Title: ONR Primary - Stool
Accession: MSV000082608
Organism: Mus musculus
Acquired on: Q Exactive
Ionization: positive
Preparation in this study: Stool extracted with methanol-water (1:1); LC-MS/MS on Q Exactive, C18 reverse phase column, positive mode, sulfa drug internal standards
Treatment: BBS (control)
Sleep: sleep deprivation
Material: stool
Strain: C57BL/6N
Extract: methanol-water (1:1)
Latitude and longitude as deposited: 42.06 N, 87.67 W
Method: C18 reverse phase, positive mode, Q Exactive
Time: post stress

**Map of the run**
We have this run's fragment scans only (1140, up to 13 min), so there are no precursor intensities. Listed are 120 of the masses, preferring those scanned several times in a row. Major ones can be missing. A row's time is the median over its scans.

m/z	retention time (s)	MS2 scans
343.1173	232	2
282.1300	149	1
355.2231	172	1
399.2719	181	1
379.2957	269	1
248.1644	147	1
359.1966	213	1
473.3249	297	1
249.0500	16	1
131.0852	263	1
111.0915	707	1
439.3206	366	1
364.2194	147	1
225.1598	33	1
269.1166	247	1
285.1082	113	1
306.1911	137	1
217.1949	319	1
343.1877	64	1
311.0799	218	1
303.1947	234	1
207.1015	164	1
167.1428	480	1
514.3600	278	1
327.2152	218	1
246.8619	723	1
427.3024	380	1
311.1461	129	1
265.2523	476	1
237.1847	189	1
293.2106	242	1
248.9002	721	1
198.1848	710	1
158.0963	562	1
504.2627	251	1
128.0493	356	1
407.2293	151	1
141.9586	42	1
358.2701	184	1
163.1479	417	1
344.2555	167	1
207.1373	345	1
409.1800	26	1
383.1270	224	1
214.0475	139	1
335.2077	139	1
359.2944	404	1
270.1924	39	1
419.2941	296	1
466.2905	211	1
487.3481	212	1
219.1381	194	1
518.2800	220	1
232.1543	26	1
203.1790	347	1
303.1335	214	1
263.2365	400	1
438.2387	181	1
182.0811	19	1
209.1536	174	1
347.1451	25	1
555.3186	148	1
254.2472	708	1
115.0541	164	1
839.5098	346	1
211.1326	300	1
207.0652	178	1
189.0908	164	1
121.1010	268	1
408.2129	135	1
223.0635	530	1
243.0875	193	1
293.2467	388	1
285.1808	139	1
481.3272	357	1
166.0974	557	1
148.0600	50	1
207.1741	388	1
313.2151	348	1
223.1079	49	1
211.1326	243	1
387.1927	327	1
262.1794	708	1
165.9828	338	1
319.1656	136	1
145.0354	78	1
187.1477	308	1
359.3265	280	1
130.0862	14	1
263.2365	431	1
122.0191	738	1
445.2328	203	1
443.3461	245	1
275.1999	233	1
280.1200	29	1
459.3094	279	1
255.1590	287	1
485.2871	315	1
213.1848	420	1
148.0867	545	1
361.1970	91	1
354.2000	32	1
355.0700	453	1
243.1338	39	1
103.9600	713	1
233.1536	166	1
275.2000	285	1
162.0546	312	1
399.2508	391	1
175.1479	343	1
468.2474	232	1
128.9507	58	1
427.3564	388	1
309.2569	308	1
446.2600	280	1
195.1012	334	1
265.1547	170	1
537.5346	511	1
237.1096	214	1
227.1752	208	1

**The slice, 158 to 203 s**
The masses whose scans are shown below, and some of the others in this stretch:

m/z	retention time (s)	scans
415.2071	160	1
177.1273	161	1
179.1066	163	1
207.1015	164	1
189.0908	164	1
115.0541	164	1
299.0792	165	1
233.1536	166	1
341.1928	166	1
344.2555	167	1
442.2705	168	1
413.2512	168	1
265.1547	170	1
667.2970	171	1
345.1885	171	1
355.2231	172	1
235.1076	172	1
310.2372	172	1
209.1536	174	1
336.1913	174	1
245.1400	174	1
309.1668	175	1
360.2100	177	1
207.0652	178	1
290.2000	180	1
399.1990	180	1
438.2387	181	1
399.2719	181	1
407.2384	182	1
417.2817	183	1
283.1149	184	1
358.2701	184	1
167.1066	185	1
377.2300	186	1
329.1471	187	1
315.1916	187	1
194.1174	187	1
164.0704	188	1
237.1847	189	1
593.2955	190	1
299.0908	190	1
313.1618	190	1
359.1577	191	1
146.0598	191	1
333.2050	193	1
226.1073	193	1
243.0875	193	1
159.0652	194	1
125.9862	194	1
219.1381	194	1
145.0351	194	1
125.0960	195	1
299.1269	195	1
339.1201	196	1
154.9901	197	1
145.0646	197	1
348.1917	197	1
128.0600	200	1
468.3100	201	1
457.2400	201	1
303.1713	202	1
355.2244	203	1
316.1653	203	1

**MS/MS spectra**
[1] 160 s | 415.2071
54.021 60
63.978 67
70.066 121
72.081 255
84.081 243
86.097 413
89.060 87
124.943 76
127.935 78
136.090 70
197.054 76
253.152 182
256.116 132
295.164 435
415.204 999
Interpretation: Low-mass fragments fit 89.060 C4H9O2+, 86.097 C5H12N+, 84.081 C5H10N+, 72.081 C4H10N+, 70.066 C4H8N+. Often a marker: 89.060 (polyethylene glycol unit), 86.097 (leucine or isoleucine immonium), 84.081 (lysine or pipecolate immonium); isomers are possible. Ranked ion formulas (unconfirmed): C19H31N2O8+ 0.34. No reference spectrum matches.

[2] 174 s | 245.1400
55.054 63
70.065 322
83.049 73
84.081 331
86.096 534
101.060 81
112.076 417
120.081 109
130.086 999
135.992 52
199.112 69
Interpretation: Low-mass fragments fit 120.081 C8H10N+, 112.076 C6H10NO+, 101.060 C5H9O2+, 86.096 C5H12N+, 84.081 C5H10N+, 83.049 C5H7O+, 70.065 C4H8N+, 55.054 C4H7+. Often a marker: 86.096 (leucine or isoleucine immonium), 84.081 (lysine or pipecolate immonium), 70.065 (proline immonium); isomers are possible. Formula: undetermined. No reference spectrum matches.

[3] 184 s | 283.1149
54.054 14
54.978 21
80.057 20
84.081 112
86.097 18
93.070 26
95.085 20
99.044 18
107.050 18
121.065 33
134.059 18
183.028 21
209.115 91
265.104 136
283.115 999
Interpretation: Neutral losses: H2O to 265.104, C2H2O3 to 209.115. Low-mass fragments fit 121.065 C8H9O+, 107.050 C7H7O+, 99.044 C5H7O2+, 95.085 C7H11+, 93.070 C7H9+, 86.097 C5H12N+, 84.081 C5H10N+. Often a marker: 84.081 (lysine or pipecolate immonium); isomers are possible. Formula: undetermined. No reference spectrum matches.

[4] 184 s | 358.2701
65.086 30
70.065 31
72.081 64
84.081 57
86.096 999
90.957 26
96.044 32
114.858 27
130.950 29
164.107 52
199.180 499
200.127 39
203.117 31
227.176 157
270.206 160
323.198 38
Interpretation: Likely formula C18H35N3O4 ([M+H]+, ion C18H36N3O4+).
Peak assignments: 72.081: C4H10N+ | 84.081: C5H10N+ | 86.096: C5H12N+ | 164.107: C10H14NO+ | 199.180: C11H23N2O+ | 227.176: C12H23N2O2+ | 270.206: C15H28NO3+ (C3H8N2O lost)
Candidates for C18H35N3O4 [M+H]+, with the chance of each: Leu-leu-leu, CC(C)CC(N)C(=O)NC(CC(C)C)C(=O)NC(CC(C)C)C(=O)O (0.15) | Ile-Ile-Ile, CCC(C)C(N)C(=O)NC(C(=O)NC(C(=O)O)C(C)CC)C(C)CC (0.04) | other (0.81)

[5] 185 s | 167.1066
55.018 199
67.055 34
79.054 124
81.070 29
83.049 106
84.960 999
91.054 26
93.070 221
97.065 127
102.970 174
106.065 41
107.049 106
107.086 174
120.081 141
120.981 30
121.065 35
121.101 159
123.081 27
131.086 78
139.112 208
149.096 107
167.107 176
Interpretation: Neutral losses: H2O to 149.096, CO to 139.112, CH2O2 to 121.101, C2H4O2 to 107.086. Low-mass fragments fit 149.096 C10H13O+, 139.112 C9H15O+, 121.101 C9H13+, 120.081 C8H10N+, 107.086 C8H11+, 107.049 C7H7O+, 97.065 C6H9O+, 93.070 C7H9+, 83.049 C5H7O+, 79.054 C6H7+, 55.018 C3H3O+. Formula: undetermined. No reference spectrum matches.

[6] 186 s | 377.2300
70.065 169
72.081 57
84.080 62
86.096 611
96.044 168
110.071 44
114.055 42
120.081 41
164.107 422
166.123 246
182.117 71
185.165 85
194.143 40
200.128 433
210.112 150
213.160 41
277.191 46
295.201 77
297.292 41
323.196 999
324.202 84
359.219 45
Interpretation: Likely formula C17H32N2O7 ([M+H]+, ion C17H33N2O7+).
Peak assignments: 70.065: C4H8N+ | 72.081: C4H10N+ | 84.080: C5H10N+ | 86.096: C5H12N+ | 96.044: C5H6NO+ | 114.055: C5H8NO2+ | 120.081: C8H10N+ | 164.107: C10H14NO+ | 166.123: C10H16NO+ | 182.117: C10H16NO2+ | 185.165: C10H21N2O+ | 200.128: C10H18NO3+ | 213.160: C11H21N2O2+ | 277.191: C16H25N2O2+ | 295.201: C16H27N2O3+ | 323.196: C17H27N2O4+ (3 H2O lost) | 324.202: C14H30NO7+ (C3H3N lost) | 359.219: C17H31N2O6+ (H2O lost)

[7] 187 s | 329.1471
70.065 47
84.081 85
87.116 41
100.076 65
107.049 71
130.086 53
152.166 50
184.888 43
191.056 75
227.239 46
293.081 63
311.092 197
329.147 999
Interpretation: Low-mass fragments fit 130.086 C6H12NO2+, 107.049 C7H7O+, 100.076 C5H10NO+, 84.081 C5H10N+, 70.065 C4H8N+. Often a marker: 84.081 (lysine or pipecolate immonium), 70.065 (proline immonium); isomers are possible. Formula: undetermined. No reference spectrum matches.

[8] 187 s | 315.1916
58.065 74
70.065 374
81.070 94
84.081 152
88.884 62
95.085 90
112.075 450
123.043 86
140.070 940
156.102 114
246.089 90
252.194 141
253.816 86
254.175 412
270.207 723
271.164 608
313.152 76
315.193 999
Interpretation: Low-mass fragments fit 156.102 C8H14NO2+, 95.085 C7H11+, 84.081 C5H10N+, 81.070 C6H9+, 70.065 C4H8N+, 58.065 C3H8N+. Often a marker: 84.081 (lysine or pipecolate immonium), 70.065 (proline immonium); isomers are possible. Formula: undetermined. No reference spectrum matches.

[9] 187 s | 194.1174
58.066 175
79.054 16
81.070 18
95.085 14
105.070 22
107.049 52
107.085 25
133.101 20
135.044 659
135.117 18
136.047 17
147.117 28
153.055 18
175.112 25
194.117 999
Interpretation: Tentatively (4-carboxyphenyl)methyl-trimethylazanium, C[N+](C)(C)Cc1ccc(C(=O)O)cc1 or a related isomer (C11H16NO2, [M]+).
Peak assignments: 58.066: C3H8N+ | 107.049: C7H7O+ (C4H9NO lost) | 135.044: C8H7O2+ (C3H9N lost) | 194.117: C11H16NO2+ precursor
Candidates for C11H16NO2 [M]+, with the chance of each: (4-carboxyphenyl)methyl-trimethylazanium, C[N+](C)(C)Cc1ccc(C(=O)O)cc1 (0.49) | (3-carboxyphenyl)methyl-trimethylazanium, C[N+](C)(C)Cc1cccc(C(=O)O)c1 (0.06) | other (0.45)

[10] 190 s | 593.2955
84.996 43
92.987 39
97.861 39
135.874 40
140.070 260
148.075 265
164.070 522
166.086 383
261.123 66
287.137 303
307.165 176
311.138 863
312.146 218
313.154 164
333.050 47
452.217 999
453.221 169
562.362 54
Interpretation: Likely formula C32H40N4O7 ([M+H]+, ion C32H41N4O7+).
Peak assignments: 140.070: C7H10NO2+ | 148.075: C9H10NO+ | 164.070: C9H10NO2+ | 166.086: C9H12NO2+ | 261.123: C14H17N2O3+ | 287.137: C13H21NO6+• | 307.165: C16H23N2O4+ | 311.138: C18H19N2O3+ | 312.146: C18H20N2O3+• | 313.154: C18H21N2O3+ | 452.217: C25H30N3O5+

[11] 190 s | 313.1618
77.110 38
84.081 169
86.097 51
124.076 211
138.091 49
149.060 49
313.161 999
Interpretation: Low-mass fragments fit 138.091 C8H12NO+, 124.076 C7H10NO+, 86.097 C5H12N+, 84.081 C5H10N+. Often a marker: 86.097 (leucine or isoleucine immonium), 84.081 (lysine or pipecolate immonium); isomers are possible. Formula: undetermined. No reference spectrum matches.

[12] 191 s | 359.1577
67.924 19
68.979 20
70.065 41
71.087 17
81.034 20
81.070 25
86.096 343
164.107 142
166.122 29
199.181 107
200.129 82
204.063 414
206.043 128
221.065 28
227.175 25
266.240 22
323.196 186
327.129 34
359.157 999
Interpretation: Likely formula C17H24N2O5 ([M+Na]+, ion C17H24N2NaO5+). A better scan would help confirm this.
Peak assignments: 70.065: C4H8N+ | 81.034: C5H5O+ | 81.070: C6H9+ | 86.096: C5H12N+ | 164.107: C10H14NO+ | 166.122: C10H16NO+ | 200.129: C10H18NO3+ | 204.063: C9H11NNaO3+ | 206.043: C8H9NNaO4+ | 359.157: C17H24N2NaO5+ precursor

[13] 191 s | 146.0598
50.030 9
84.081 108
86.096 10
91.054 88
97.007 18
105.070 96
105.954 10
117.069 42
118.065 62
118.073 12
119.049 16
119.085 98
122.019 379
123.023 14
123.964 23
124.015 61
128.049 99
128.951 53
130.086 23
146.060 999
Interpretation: Composition C9H8NO+; not identified further.

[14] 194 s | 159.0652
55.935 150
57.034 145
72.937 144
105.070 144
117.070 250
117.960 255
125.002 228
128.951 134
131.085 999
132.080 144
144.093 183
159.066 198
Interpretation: Tentative composition C7H11O4+. A better scan would help confirm this.

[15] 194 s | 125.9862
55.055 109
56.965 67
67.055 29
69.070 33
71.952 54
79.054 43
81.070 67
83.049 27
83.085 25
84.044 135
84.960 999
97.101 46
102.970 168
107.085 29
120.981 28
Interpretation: Probably not a sample metabolite as such: calcium adduct ion, CaC3H4NO2+.

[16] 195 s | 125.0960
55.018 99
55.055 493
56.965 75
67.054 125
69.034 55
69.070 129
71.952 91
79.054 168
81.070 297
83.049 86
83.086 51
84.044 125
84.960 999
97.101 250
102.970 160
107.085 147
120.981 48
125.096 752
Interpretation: Likely formula C8H12O ([M+H]+, ion C8H13O+).
Peak assignments: 55.018: C3H3O+ (C5H10 lost) | 55.055: C4H7+ (C4H6O lost) | 67.054: C5H7+ (C3H6O lost) | 69.034: C4H5O+ (C4H8 lost) | 69.070: C5H9+ (C3H4O lost) | 79.054: C6H7+ (C2H6O lost) | 81.070: C6H9+ (C2H4O lost) | 83.049: C5H7O+ (C3H6 lost) | 83.086: C6H11+ (C2H2O lost) | 97.101: C7H13+ (CO lost) | 107.085: C8H11+ (H2O lost) | 125.096: C8H13O+ precursor
Candidates for C8H12O [M+H]+, with the chance of each: 3,5-Dimethyl-2-cyclohexen-1-one, CC1=CC(=O)CC(C)C1 (0.04) | 3,4-dimethylcyclohex-2-en-1-one, CC1=CC(=O)CCC1C (0.04) | 2,5-dimethylcyclohex-2-en-1-one, CC1=CCC(C)CC1=O (0.04) | other (0.88)

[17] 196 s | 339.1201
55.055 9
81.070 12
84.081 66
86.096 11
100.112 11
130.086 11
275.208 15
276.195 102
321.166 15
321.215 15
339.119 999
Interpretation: Low-mass fragments fit 100.112 C6H14N+, 86.096 C5H12N+, 84.081 C5H10N+, 81.070 C6H9+, 55.055 C4H7+. Often a marker: 84.081 (lysine or pipecolate immonium); isomers are possible. Formula: undetermined. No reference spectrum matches.

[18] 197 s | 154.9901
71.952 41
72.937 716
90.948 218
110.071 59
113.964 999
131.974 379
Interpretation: Likely inorganic or metal-containing ion.

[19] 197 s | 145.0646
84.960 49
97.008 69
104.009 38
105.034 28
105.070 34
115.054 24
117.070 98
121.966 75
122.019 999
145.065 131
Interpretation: Composition C10H9O+; not identified further. May be an in-source fragment. Much of the strong signal is not assigned to this ion.

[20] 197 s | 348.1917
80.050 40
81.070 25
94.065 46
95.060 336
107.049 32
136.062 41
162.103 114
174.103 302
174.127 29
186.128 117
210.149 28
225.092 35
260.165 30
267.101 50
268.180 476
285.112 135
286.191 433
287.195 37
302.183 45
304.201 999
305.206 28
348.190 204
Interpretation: Neutral losses: CO2 to 304.201. Ranked ion formulas (unconfirmed): C18H26N3O4+ 0.90. If right, neutral C18H25N3O4, [M+H]+. Under C18H26N3O4+: assigned product ions: 304.201 C17H26N3O2+, 286.191 C17H24N3O+, 268.180 C17H22N3+, 186.128 C13H16N+, 174.103 C10H12N3+, 162.103 C9H12N3+, 95.060 C5H7N2+, 94.065 C6H8N+, 80.050 C5H6N+. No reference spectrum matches.

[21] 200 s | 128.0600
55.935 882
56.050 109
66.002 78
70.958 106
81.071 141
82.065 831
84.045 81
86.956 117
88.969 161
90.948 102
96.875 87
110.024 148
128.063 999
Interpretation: Low-mass fragments fit 84.045 C4H6NO+, 82.065 C5H8N+, 56.050 C3H6N+. Formula: undetermined. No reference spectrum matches.

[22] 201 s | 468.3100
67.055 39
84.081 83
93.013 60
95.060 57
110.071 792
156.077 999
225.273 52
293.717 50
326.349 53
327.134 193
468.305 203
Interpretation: Low-mass fragments fit 156.077 C6H10N3O2+, 110.071 C5H8N3+, 95.060 C5H7N2+, 84.081 C5H10N+. Often a marker: 110.071 (histidine immonium); isomers are possible. Formula: undetermined. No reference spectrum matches.

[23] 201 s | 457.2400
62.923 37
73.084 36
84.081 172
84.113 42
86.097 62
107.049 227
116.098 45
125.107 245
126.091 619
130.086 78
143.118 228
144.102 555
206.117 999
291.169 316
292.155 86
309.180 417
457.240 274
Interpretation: Low-mass fragments fit 144.102 C7H14NO2+, 125.107 C7H13N2+, 86.097 C5H12N+, 84.081 C5H10N+. Often a marker: 84.081 (lysine or pipecolate immonium); isomers are possible. Ranked ion formulas (unconfirmed): C18H37N2O11+ 0.10. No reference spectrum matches.

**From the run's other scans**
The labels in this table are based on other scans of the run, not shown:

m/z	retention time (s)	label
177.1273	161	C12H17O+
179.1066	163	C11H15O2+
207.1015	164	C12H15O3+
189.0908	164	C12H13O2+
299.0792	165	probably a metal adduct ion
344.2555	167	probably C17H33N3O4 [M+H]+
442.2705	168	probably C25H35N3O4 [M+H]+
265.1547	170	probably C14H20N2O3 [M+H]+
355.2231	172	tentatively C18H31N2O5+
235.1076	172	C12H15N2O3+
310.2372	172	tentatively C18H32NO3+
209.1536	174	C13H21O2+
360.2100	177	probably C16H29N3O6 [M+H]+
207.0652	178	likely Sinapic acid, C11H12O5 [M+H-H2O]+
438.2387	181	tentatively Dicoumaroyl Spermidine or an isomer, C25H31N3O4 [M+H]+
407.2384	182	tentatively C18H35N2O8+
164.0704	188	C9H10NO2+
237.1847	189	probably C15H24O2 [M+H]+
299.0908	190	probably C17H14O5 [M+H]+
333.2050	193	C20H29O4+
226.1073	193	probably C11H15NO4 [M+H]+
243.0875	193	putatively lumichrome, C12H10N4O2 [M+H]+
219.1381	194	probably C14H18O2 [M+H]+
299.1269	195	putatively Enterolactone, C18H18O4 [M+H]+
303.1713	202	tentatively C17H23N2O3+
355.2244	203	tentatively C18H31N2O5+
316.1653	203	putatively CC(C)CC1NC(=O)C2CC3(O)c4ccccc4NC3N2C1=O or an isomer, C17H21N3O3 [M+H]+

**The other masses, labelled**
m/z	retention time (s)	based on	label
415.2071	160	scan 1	unlabelled
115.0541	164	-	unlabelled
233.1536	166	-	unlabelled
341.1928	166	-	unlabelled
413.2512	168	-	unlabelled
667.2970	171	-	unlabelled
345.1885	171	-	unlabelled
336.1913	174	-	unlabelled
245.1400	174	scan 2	unlabelled
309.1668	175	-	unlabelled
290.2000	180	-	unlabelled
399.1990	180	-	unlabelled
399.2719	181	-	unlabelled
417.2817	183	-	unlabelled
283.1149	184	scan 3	unlabelled
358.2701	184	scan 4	probably C18H35N3O4 [M+H]+
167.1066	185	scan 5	unlabelled
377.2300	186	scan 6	probably C17H32N2O7 [M+H]+
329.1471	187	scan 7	unlabelled
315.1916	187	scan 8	unlabelled
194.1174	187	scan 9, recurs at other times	tentatively (4-carboxyphenyl)methyl-trimethylazanium or an isomer, C11H16NO2 [M]+, usually a lab contaminant (perhaps background, or a peak's tail)
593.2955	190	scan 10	probably C32H40N4O7 [M+H]+
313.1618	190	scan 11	unlabelled
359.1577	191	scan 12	probably C17H24N2O5 [M+Na]+
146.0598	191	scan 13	probably C9H8NO+
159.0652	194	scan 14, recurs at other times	tentatively C7H11O4+ (perhaps background, or a peak's tail)
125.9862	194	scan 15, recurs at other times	probably a calcium adduct ion (perhaps background, or a peak's tail)
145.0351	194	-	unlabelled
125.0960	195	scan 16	probably C8H12O [M+H]+
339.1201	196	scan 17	unlabelled
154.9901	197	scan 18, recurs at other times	probably an inorganic or metal-containing ion (perhaps background, or a peak's tail)
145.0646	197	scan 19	probably C10H9O+ (the spectrum may be mixed)
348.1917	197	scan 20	unlabelled
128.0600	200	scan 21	unlabelled
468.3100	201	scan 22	unlabelled
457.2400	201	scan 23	unlabelled